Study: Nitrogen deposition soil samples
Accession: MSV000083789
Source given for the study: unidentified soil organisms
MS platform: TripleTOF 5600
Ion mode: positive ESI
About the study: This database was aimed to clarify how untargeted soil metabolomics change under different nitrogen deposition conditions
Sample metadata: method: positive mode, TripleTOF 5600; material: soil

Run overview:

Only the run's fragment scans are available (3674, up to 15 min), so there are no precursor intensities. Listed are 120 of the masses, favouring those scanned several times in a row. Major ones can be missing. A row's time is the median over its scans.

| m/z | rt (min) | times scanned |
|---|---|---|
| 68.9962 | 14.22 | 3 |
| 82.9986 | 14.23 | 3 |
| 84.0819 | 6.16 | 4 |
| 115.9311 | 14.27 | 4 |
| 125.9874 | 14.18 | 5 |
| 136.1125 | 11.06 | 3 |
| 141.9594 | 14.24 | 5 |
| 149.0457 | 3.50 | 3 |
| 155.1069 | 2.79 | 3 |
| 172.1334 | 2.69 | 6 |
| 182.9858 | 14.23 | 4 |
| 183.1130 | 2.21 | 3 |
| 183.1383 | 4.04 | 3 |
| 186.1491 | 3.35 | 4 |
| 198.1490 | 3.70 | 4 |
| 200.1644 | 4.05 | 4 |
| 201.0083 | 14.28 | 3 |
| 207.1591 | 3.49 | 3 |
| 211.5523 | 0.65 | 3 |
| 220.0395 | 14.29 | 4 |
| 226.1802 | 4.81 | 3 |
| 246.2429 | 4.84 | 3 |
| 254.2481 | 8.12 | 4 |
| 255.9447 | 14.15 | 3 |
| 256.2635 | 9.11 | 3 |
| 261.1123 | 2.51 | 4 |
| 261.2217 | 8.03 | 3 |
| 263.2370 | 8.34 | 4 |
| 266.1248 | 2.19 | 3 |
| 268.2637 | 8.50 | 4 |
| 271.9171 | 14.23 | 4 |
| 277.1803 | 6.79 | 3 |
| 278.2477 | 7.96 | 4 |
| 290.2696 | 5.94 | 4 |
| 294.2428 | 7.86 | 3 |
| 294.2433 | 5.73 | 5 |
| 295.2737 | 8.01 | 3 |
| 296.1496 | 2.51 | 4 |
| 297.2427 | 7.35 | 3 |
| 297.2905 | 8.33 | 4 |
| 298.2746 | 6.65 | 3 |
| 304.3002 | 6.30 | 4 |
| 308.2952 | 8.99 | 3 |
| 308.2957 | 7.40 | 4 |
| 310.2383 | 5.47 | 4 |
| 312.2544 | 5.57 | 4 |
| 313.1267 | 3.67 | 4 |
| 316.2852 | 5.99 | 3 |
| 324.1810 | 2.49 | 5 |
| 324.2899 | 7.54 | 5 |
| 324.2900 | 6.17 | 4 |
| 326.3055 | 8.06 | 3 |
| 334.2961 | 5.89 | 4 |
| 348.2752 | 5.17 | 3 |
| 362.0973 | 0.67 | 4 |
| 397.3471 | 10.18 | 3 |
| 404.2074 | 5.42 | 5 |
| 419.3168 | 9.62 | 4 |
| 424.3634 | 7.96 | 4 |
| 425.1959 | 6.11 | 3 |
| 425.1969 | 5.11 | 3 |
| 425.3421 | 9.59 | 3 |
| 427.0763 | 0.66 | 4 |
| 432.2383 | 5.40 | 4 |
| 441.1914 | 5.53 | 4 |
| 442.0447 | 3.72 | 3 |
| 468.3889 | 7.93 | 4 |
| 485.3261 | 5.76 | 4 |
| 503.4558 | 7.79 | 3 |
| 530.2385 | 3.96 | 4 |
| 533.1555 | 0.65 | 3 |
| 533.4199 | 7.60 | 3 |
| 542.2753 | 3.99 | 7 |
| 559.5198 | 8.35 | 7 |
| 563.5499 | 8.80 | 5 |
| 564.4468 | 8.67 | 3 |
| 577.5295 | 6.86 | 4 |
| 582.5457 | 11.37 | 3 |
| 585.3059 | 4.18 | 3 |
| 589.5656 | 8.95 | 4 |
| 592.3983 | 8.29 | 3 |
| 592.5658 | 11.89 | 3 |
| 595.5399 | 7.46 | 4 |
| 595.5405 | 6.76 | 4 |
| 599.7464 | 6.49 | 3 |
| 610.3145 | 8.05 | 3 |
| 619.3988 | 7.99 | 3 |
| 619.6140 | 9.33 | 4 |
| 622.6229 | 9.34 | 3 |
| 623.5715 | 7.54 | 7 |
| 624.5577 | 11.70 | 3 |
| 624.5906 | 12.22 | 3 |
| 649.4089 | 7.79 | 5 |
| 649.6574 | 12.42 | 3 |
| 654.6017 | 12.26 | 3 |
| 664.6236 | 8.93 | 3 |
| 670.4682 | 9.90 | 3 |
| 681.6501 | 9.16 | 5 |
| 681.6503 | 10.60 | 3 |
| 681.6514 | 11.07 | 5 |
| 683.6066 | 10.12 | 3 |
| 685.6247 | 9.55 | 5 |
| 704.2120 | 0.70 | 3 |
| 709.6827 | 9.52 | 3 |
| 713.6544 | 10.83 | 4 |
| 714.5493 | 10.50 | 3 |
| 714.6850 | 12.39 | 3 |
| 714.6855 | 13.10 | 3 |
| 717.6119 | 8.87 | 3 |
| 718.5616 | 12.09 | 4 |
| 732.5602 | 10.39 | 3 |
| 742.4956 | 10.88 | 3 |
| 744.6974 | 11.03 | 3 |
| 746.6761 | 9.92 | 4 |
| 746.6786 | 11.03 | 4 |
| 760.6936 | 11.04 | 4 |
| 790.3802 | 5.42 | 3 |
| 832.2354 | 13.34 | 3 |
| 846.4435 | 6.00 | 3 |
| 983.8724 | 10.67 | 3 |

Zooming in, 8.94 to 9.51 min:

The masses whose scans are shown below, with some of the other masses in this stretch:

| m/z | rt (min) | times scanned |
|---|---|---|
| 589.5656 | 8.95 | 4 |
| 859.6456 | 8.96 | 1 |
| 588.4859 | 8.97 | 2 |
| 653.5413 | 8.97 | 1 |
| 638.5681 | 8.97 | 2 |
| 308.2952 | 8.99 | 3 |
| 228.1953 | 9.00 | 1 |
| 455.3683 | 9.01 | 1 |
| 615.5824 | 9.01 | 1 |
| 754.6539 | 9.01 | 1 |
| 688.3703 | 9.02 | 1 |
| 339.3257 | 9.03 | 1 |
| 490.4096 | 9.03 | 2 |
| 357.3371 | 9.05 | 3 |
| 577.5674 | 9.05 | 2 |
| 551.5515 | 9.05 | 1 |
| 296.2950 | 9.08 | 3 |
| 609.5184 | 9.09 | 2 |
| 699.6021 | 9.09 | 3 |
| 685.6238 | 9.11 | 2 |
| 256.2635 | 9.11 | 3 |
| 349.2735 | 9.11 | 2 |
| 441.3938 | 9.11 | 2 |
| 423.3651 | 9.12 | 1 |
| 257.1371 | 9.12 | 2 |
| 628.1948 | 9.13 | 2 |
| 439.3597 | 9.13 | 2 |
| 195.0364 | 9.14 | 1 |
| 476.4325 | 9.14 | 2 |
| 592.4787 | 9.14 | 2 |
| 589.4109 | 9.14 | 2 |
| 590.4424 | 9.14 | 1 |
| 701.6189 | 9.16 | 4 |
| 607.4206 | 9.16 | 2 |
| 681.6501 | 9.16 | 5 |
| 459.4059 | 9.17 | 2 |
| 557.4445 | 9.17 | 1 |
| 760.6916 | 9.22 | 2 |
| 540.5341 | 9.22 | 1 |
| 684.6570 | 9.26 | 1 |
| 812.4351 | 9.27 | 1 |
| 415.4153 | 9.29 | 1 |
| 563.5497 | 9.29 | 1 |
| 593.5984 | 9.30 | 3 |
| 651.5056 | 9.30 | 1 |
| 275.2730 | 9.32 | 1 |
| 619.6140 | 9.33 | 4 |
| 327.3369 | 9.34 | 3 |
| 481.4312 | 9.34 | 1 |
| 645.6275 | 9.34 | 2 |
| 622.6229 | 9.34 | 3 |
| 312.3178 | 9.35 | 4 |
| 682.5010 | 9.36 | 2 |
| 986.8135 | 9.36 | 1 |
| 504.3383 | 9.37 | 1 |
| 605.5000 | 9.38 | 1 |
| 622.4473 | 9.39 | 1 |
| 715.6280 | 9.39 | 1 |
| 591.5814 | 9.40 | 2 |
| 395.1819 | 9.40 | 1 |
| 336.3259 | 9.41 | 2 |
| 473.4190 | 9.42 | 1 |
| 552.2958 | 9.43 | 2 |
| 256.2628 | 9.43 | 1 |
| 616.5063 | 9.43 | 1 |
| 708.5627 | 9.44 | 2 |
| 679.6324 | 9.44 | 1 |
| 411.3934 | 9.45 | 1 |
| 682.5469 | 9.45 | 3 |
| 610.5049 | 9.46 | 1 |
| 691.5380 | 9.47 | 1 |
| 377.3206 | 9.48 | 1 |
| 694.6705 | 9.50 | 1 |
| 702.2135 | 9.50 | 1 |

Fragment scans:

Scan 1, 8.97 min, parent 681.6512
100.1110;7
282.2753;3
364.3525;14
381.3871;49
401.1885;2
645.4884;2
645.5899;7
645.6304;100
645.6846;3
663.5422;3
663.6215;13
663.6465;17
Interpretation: Likely formula C42H84N2O4 ([M+H]+, ion C42H85N2O4+). Estimated probability 0.96. Likely class: Fatty Acyls.
Candidates for C42H84N2O4 [M+H]+, with the chance of each:
- CCCCCCC(O)CCCCCCCCCCC(=O)NCCCCCCNC(=O)CCCCCCCCCCC(O)CCCCCC, p=0.46
- CCCCCCCCC(O)CCCCCCCCC(=O)NCCCCCCNC(=O)CCCCCCCCC(O)CCCCCCCC, p=0.05
- something else, p=0.49
Peaks:
- 100.1110 C6H14N+
- 381.3871 C24H49N2O+
- 645.6304 C42H81N2O2+
- 663.6465 C42H83N2O3+

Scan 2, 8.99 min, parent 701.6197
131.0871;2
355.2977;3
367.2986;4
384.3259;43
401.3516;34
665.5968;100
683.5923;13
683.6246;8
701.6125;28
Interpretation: Tentatively CCCCCCC(O)CCCCCCCCCCC(=O)NCc1cccc(CNC(=O)CCCCCCCCCCC(O)CCCCCC)c1 or a related isomer (C44H80N2O4, [M+H]+). Estimated probability 0.54.
Peaks:
- 384.3259 C26H42NO+
- 401.3516 C26H45N2O+
- 665.5968 C44H77N2O2+

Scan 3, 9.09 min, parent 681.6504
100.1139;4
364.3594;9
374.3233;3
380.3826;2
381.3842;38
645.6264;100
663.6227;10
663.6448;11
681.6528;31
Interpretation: Likely formula C42H84N2O4 ([M+H]+, ion C42H85N2O4+). Estimated probability 0.97.
Candidates for C42H84N2O4 [M+H]+, with the chance of each:
- CCCCCCC(O)CCCCCCCCCCC(=O)NCCCCCCNC(=O)CCCCCCCCCCC(O)CCCCCC, p=0.46
- CCCCCCCCC(O)CCCCCCCCC(=O)NCCCCCCNC(=O)CCCCCCCCC(O)CCCCCCCC, p=0.05
- something else, p=0.49
Peaks:
- 364.3594 C24H46NO+
- 381.3842 C24H49N2O+
- 645.6264 C42H81N2O2+
- 663.6448 C42H83N2O3+
- 681.6528 C42H85N2O4+ (precursor)

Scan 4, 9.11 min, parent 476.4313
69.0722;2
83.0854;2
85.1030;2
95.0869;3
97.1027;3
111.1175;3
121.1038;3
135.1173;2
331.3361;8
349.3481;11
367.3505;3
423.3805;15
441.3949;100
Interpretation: Probably MG 24:0;O, C27H54O5, as [M+NH4]+. Estimated probability 0.75.
Peaks:
- 331.3361 C24H43+
- 349.3481 C24H45O+
- 423.3805 C27H51O3+
- 441.3949 C27H53O4+

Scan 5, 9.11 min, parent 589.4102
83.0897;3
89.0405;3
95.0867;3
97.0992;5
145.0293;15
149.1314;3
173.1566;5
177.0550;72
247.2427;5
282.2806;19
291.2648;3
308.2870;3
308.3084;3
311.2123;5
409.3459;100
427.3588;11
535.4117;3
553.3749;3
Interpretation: Composition C35H57O7+; not identified further. This ion alone may not settle the call. Estimated probability 0.95.
Peaks:
- 145.0293 C9H5O2+
- 177.0550 C10H9O3+
- 247.2427 C18H31+
- 409.3459 C29H45O+
- 427.3588 C29H47O2+

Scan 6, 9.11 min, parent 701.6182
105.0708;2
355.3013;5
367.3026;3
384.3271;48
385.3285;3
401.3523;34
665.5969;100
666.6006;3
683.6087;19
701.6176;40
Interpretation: Tentatively CCCCCCC(O)CCCCCCCCCCC(=O)NCc1cccc(CNC(=O)CCCCCCCCCCC(O)CCCCCC)c1 or a related isomer (C44H80N2O4, [M+H]+). Estimated probability 0.55. Likely class: Fatty Acyls.
Peaks:
- 355.3013 C25H39O+
- 384.3271 C26H42NO+
- 401.3523 C26H45N2O+
- 665.5969 C44H77N2O2+
- 683.6087 C44H79N2O3+
- 701.6176 C44H81N2O4+ (precursor)

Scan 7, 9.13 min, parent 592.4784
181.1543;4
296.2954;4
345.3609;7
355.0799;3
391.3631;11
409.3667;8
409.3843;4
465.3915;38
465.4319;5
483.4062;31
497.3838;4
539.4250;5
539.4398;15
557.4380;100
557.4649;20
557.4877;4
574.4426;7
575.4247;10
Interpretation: Composition C32H66NO8+; not identified further. Estimated probability 0.97.
Peaks:
- 296.2954 C19H38NO+
- 465.3915 C29H53O4+
- 465.4319 C30H57O3+
- 483.4062 C29H55O5+
- 557.4380 C32H61O7+

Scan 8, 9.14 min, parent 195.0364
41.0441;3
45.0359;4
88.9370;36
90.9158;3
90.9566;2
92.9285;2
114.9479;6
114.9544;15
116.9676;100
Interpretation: Reads as inorganic or metal-containing ion. Estimated probability 0.80.

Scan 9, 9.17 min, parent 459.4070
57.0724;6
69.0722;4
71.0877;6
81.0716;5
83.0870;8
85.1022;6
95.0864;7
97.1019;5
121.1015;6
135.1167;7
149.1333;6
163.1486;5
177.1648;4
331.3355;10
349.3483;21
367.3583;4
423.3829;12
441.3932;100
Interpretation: Appears at about the same time as scan 4, and together they fit one molecule, C27H54O5, as [M+NH4]+ there and [M+H]+ here. Probably MG 24:0;O, C27H54O5, as [M+H]+. Estimated probability 0.70.
Peaks:
- 81.0716 C6H9+
- 83.0870 C6H11+
- 85.1022 C6H13+
- 95.0864 C7H11+
- 97.1019 C7H13+
- 121.1015 C9H13+
- 135.1167 C10H15+
- 149.1333 C11H17+
- 163.1486 C12H19+
- 331.3355 C24H43+
- 349.3483 C24H45O+
- 367.3583 C24H47O2+
- 423.3829 C27H51O3+
- 441.3932 C27H53O4+

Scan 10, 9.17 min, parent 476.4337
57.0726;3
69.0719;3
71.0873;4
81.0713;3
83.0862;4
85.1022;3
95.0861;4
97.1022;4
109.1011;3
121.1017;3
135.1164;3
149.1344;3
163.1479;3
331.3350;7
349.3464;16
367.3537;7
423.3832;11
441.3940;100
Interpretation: Probably MG 24:0;O, C27H54O5, as [M+NH4]+. Estimated probability 0.74.
Peaks:
- 97.1022 C7H13+
- 331.3350 C24H43+
- 349.3464 C24H45O+
- 423.3832 C27H51O3+
- 441.3940 C27H53O4+

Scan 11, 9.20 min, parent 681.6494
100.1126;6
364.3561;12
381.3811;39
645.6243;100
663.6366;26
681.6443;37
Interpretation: Precursor loses H2O to 663.6366, 2 H2O to 645.6243. Low-mass fragments fit 100.1126 C6H14N+.

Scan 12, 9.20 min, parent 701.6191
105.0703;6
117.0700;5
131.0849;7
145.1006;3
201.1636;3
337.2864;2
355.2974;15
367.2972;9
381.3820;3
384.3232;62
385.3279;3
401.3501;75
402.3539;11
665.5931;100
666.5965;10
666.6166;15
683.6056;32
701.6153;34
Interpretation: Ion formula probably C44H81N2O4+. Estimated probability 0.83.
Peaks:
- 105.0703 C8H9+
- 117.0700 C9H9+
- 131.0849 C10H11+
- 683.6056 C44H79N2O3+
- 701.6153 C44H81N2O4+ (precursor)

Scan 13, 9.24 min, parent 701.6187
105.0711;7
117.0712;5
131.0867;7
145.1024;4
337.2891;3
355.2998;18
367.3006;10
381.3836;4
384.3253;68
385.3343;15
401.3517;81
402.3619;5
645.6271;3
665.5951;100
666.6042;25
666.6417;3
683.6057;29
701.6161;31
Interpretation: Tentatively CCCCCCC(O)CCCCCCCCCCC(=O)NCc1cccc(CNC(=O)CCCCCCCCCCC(O)CCCCCC)c1 or a related isomer (C44H80N2O4, [M+H]+). Estimated probability 0.54.
Peaks:
- 105.0711 C8H9+
- 117.0712 C9H9+
- 131.0867 C10H11+
- 367.3006 C26H39O+
- 384.3253 C26H42NO+
- 385.3343 C23H45O4+
- 401.3517 C26H45N2O+
- 665.5951 C44H77N2O2+
- 683.6057 C44H79N2O3+
- 701.6161 C44H81N2O4+ (precursor)

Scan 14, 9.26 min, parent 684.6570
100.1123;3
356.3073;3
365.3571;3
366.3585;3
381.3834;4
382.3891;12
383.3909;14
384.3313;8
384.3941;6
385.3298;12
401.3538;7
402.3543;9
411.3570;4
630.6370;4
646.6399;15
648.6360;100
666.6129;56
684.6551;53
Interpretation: Formula candidates: C42H86NO5+, score 0.16. Precursor loses 2 H2O to 648.6360.

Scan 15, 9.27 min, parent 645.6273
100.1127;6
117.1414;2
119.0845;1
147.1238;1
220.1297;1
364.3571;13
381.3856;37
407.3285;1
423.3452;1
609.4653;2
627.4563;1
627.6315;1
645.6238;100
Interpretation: Formula candidates: C42H81N2O2+, score 0.25. Low-mass fragments fit 100.1127 C6H14N+.

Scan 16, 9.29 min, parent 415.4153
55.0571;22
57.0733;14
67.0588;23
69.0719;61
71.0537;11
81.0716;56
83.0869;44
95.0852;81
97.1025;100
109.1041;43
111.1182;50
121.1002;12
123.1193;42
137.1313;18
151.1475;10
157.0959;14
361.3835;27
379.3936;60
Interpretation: Likely formula C26H54O3 ([M+H]+, ion C26H55O3+). Estimated probability 0.96. Likely class: Fatty Acyls.
Peaks:
- 81.0716 C6H9+
- 83.0869 C6H11+
- 95.0852 C7H11+
- 97.1025 C7H13+
- 111.1182 C8H15+
- 121.1002 C9H13+
- 137.1313 C10H17+
- 151.1475 C11H19+
- 361.3835 C26H49+
- 379.3936 C26H51O+

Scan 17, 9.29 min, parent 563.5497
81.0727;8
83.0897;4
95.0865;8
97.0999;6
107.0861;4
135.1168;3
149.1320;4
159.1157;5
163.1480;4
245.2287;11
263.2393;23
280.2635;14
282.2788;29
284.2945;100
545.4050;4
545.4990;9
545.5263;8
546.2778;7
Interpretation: Formula candidates: C36H71N2O2+, score 0.33. Low-mass fragments fit 95.0865 C7H11+.

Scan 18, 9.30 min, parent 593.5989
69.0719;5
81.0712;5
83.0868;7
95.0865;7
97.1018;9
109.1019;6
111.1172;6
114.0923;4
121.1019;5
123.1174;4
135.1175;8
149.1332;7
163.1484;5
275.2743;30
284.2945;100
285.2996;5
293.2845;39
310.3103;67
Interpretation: Ion formula probably C38H77N2O2+. Estimated probability 0.86.
Peaks:
- 81.0712 C6H9+
- 83.0868 C6H11+
- 95.0865 C7H11+
- 97.1018 C7H13+
- 109.1019 C8H13+
- 111.1172 C8H15+
- 114.0923 C6H12NO+
- 121.1019 C9H13+
- 135.1175 C10H15+
- 149.1332 C11H17+
- 163.1484 C12H19+
- 275.2743 C20H35+
- 284.2945 C18H38NO+
- 293.2845 C20H37O+
- 310.3103 C20H40NO+

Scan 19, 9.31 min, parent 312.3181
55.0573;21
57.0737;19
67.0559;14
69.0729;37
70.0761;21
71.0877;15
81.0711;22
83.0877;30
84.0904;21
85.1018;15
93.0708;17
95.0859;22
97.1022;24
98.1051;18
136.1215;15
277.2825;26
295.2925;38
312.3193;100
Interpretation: Precursor loses NH3 to 295.2925, H2O + NH3 to 277.2825. Low-mass fragments fit 97.1022 C7H13+, 95.0859 C7H11+, 93.0708 C7H9+, 85.1018 C6H13+, 81.0711 C6H9+, 67.0559 C5H7+.

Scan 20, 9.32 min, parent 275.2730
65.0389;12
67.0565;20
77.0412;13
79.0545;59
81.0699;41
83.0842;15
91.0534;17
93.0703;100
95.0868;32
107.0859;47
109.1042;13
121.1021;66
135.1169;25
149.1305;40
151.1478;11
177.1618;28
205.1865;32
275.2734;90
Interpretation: Composition C20H35+; not identified further. Estimated probability 0.99.
Peaks:
- 65.0389 C5H5+
- 79.0545 C6H7+
- 81.0699 C6H9+
- 83.0842 C6H11+
- 91.0534 C7H7+
- 93.0703 C7H9+
- 95.0868 C7H11+
- 107.0859 C8H11+
- 121.1021 C9H13+
- 135.1169 C10H15+
- 151.1478 C11H19+
- 275.2734 C20H35+ (precursor)

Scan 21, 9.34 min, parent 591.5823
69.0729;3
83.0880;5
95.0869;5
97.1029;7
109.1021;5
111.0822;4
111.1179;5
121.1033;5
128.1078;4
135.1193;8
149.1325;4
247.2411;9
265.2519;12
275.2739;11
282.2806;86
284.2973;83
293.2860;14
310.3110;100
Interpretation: Ion formula probably C38H75N2O2+. Estimated probability 0.68.
Peaks:
- 95.0869 C7H11+
- 97.1029 C7H13+
- 109.1021 C8H13+
- 111.1179 C8H15+
- 265.2519 C18H33O+
- 275.2739 C20H35+
- 282.2806 C18H36NO+
- 284.2973 C18H38NO+
- 293.2860 C20H37O+
- 310.3110 C20H40NO+

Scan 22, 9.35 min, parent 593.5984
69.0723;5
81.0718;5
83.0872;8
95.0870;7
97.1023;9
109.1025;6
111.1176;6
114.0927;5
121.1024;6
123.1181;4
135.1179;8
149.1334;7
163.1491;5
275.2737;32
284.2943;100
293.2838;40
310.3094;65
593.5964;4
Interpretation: Ion formula probably C38H77N2O2+. Estimated probability 0.86.
Peaks:
- 83.0872 C6H11+
- 95.0870 C7H11+
- 97.1023 C7H13+
- 109.1025 C8H13+
- 111.1176 C8H15+
- 114.0927 C6H12NO+
- 121.1024 C9H13+
- 135.1179 C10H15+
- 149.1334 C11H17+
- 163.1491 C12H19+
- 275.2737 C20H35+
- 284.2943 C18H38NO+
- 293.2838 C20H37O+
- 310.3094 C20H40NO+
- 593.5964 C38H77N2O2+ (precursor)

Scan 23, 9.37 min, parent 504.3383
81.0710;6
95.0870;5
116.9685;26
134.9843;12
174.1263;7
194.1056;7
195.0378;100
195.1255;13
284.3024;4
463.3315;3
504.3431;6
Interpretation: Low-mass fragments fit 95.0870 C7H11+, 81.0710 C6H9+.

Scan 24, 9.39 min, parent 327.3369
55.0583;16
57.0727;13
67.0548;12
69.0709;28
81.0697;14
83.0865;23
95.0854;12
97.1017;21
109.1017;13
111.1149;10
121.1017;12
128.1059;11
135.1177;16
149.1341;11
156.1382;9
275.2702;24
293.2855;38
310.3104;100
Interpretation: Likely formula C20H42N2O ([M+H]+, ion C20H43N2O+). Estimated probability 0.87.
Peaks:
- 67.0548 C5H7+
- 69.0709 C5H9+
- 81.0697 C6H9+
- 83.0865 C6H11+
- 95.0854 C7H11+
- 97.1017 C7H13+
- 109.1017 C8H13+
- 121.1017 C9H13+
- 128.1059 C7H14NO+
- 135.1177 C10H15+
- 149.1341 C11H17+
- 156.1382 C9H18NO+
- 310.3104 C20H40NO+

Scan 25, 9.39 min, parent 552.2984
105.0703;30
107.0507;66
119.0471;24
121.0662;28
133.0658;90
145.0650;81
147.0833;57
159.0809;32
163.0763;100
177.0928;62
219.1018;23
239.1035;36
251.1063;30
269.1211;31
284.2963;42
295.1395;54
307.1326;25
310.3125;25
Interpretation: Ion formula probably C32H42NO7+. Estimated probability 0.80.
Peaks:
- 105.0703 C8H9+
- 107.0507 C7H7O+
- 121.0662 C8H9O+
- 133.0658 C9H9O+
- 145.0650 C10H9O+
- 159.0809 C11H11O+
- 163.0763 C10H11O2+
- 177.0928 C11H13O2+
- 219.1018 C13H15O3+
- 251.1063 C17H15O2+
- 307.1326 C20H19O3+

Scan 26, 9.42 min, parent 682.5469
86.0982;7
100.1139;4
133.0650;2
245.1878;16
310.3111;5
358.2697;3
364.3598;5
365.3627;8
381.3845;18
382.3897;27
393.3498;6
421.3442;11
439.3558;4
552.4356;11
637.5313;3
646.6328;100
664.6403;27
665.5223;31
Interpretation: Ion formula probably C37H72N5O6+. This ion alone may not settle the call.

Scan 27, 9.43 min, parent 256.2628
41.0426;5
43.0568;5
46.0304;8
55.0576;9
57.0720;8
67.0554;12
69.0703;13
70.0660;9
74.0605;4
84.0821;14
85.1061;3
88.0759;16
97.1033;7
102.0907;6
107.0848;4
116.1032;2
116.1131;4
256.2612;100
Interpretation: Formula candidates: C16H34NO+, score 0.64. If right, neutral C16H33NO, [M+H]+. Assuming C16H34NO+: fragments: 107.0848 C8H11+, 102.0907 C5H12NO+, 88.0759 C4H10NO+, 84.0821 C5H10N+, 74.0605 C3H8NO+, 70.0660 C4H8N+, 69.0703 C5H9+, 67.0554 C5H7+, 46.0304 CH4NO+.

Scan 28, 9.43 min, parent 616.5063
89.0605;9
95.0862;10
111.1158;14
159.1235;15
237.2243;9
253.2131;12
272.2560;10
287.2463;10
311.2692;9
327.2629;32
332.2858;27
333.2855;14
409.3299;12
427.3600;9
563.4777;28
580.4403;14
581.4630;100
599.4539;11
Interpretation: Low-mass fragments fit 111.1158 C8H15+, 95.0862 C7H11+, 89.0605 C4H9O2+.

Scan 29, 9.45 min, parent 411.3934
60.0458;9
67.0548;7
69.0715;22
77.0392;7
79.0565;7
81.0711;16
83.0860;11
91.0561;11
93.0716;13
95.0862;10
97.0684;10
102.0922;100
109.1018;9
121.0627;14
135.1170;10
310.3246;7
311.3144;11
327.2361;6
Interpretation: Composition C25H51N2O2+; not identified further. Estimated probability 0.96.
Peaks:
- 60.0458 C2H6NO+
- 67.0548 C5H7+
- 69.0715 C5H9+
- 77.0392 C6H5+
- 81.0711 C6H9+
- 83.0860 C6H11+
- 93.0716 C7H9+
- 95.0862 C7H11+
- 102.0922 C5H12NO+
- 109.1018 C8H13+
- 135.1170 C10H15+

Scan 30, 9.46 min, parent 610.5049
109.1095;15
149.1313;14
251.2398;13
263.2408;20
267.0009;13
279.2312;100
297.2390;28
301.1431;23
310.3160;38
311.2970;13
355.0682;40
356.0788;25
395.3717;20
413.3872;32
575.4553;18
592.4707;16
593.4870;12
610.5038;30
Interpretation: Ion formula probably C36H68NO6+.

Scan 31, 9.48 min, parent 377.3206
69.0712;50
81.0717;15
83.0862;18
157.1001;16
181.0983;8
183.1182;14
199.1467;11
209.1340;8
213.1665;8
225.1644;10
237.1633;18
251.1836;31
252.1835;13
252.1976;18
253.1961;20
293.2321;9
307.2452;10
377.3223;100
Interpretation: Composition C28H41+; not identified further. Estimated probability 0.95.
Peaks:
- 69.0712 C5H9+
- 83.0862 C6H11+
- 157.1001 C12H13+
- 183.1182 C14H15+
- 199.1467 C15H19+
- 209.1340 C16H17+
- 225.1644 C17H21+
- 237.1633 C18H21+
- 253.1961 C19H25+
- 307.2452 C23H31+
- 377.3223 C28H41+ (precursor)

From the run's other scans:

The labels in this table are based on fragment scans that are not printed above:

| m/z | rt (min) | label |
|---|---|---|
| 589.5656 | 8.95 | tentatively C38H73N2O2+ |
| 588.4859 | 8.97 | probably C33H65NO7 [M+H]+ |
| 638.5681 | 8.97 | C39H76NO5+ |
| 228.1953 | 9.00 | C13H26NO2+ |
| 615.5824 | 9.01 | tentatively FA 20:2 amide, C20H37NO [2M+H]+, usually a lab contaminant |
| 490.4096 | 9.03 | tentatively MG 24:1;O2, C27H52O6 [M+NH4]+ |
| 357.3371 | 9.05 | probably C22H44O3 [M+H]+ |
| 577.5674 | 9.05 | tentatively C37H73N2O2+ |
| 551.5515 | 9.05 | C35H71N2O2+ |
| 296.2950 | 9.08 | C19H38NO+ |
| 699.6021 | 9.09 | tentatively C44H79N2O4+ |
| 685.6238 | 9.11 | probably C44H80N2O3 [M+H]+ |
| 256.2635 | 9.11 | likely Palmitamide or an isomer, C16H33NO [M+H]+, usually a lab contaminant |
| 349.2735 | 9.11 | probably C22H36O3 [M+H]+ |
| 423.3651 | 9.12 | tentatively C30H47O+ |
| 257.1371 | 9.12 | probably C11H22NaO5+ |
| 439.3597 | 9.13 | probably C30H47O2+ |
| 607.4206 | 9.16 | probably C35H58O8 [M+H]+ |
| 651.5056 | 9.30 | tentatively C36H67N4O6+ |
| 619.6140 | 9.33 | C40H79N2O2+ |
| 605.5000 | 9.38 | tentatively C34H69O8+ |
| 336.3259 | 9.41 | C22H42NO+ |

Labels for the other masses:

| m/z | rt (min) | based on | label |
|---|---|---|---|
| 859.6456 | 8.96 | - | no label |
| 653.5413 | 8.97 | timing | probably [2M+K]+ of the molecule that gives 615.5824 (tentatively FA 20:2 amide), usually a lab contaminant |
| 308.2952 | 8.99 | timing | probably [M+H]+ of the molecule that gives 615.5824 (tentatively FA 20:2 amide), usually a lab contaminant |
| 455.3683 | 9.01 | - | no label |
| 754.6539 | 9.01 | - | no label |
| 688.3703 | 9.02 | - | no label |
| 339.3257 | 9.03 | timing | probably [M+H-H2O]+ of the molecule that gives 357.3371 (C22H44O3) |
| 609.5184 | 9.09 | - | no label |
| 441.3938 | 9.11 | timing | probably [M+H-H2O]+ of the molecule that gives 459.4059 (likely MG 24:0;O) |
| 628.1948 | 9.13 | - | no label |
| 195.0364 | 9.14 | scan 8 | probably an inorganic or metal-containing ion |
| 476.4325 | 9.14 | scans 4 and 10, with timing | probably [M+NH4]+ of the molecule that gives 459.4059 (likely MG 24:0;O) |
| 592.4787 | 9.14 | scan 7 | C32H66NO8+ |
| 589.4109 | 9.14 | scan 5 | probably C35H57O7+ |
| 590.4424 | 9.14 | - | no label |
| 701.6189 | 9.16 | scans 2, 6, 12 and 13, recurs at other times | tentatively CCCCCCC(O)CCCCCCCCCCC(=O)NCc1cccc(CNC(=O)CCCCCCCCCCC(O)CCCCCC)c1 or an isomer, C44H80N2O4 [M+H]+, usually a lab contaminant (perhaps background, or a peak's tail) |
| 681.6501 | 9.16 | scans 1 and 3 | probably C42H84N2O4 [M+H]+ |
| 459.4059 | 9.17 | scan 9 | likely MG 24:0;O, C27H54O5 [M+H]+ |
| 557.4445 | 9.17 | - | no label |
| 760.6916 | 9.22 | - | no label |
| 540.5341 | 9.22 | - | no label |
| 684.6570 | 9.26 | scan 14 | no label |
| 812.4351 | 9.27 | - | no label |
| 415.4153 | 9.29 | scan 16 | probably C26H54O3 [M+H]+ |
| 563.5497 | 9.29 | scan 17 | no label |
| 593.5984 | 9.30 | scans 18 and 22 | tentatively C38H77N2O2+ |
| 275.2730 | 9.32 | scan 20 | C20H35+ |
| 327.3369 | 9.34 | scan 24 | probably C20H42N2O [M+H]+ |
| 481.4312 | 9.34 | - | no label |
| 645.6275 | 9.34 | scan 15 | no label |
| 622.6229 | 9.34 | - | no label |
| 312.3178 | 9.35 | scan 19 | no label |
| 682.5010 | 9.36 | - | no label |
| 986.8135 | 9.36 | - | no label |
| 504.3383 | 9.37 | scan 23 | no label |
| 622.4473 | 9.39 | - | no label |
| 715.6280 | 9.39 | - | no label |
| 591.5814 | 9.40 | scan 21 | tentatively C38H75N2O2+ |
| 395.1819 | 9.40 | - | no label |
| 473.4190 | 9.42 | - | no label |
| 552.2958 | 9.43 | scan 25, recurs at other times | tentatively C32H42NO7+ (perhaps background, or a peak's tail) |
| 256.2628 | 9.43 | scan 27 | no label |
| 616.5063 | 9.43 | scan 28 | no label |
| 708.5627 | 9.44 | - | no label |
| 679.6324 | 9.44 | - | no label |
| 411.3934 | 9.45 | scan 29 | C25H51N2O2+ |
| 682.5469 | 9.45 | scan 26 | tentatively C37H72N5O6+ |
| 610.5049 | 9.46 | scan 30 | tentatively C36H68NO6+ |
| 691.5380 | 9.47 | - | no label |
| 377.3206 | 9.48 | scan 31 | C28H41+ |
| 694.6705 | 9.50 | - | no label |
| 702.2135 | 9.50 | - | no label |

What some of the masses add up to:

- At 9.01 min, 3 masses probably come from one molecule, tentatively FA 20:2 amide (C20H37NO), usually a lab contaminant: 615.5824 [2M+H]+, 308.2952 [M+H]+ and 653.5413 [2M+K]+.
- At 9.05 min, 2 masses probably come from one molecule, C22H44O3: 357.3371 [M+H]+ and 339.3257 [M+H-H2O]+.
- At 9.17 min, 3 masses probably come from one molecule, likely MG 24:0;O (C27H54O5): 459.4059 [M+H]+, 476.4325 [M+NH4]+ and 441.3938 [M+H-H2O]+.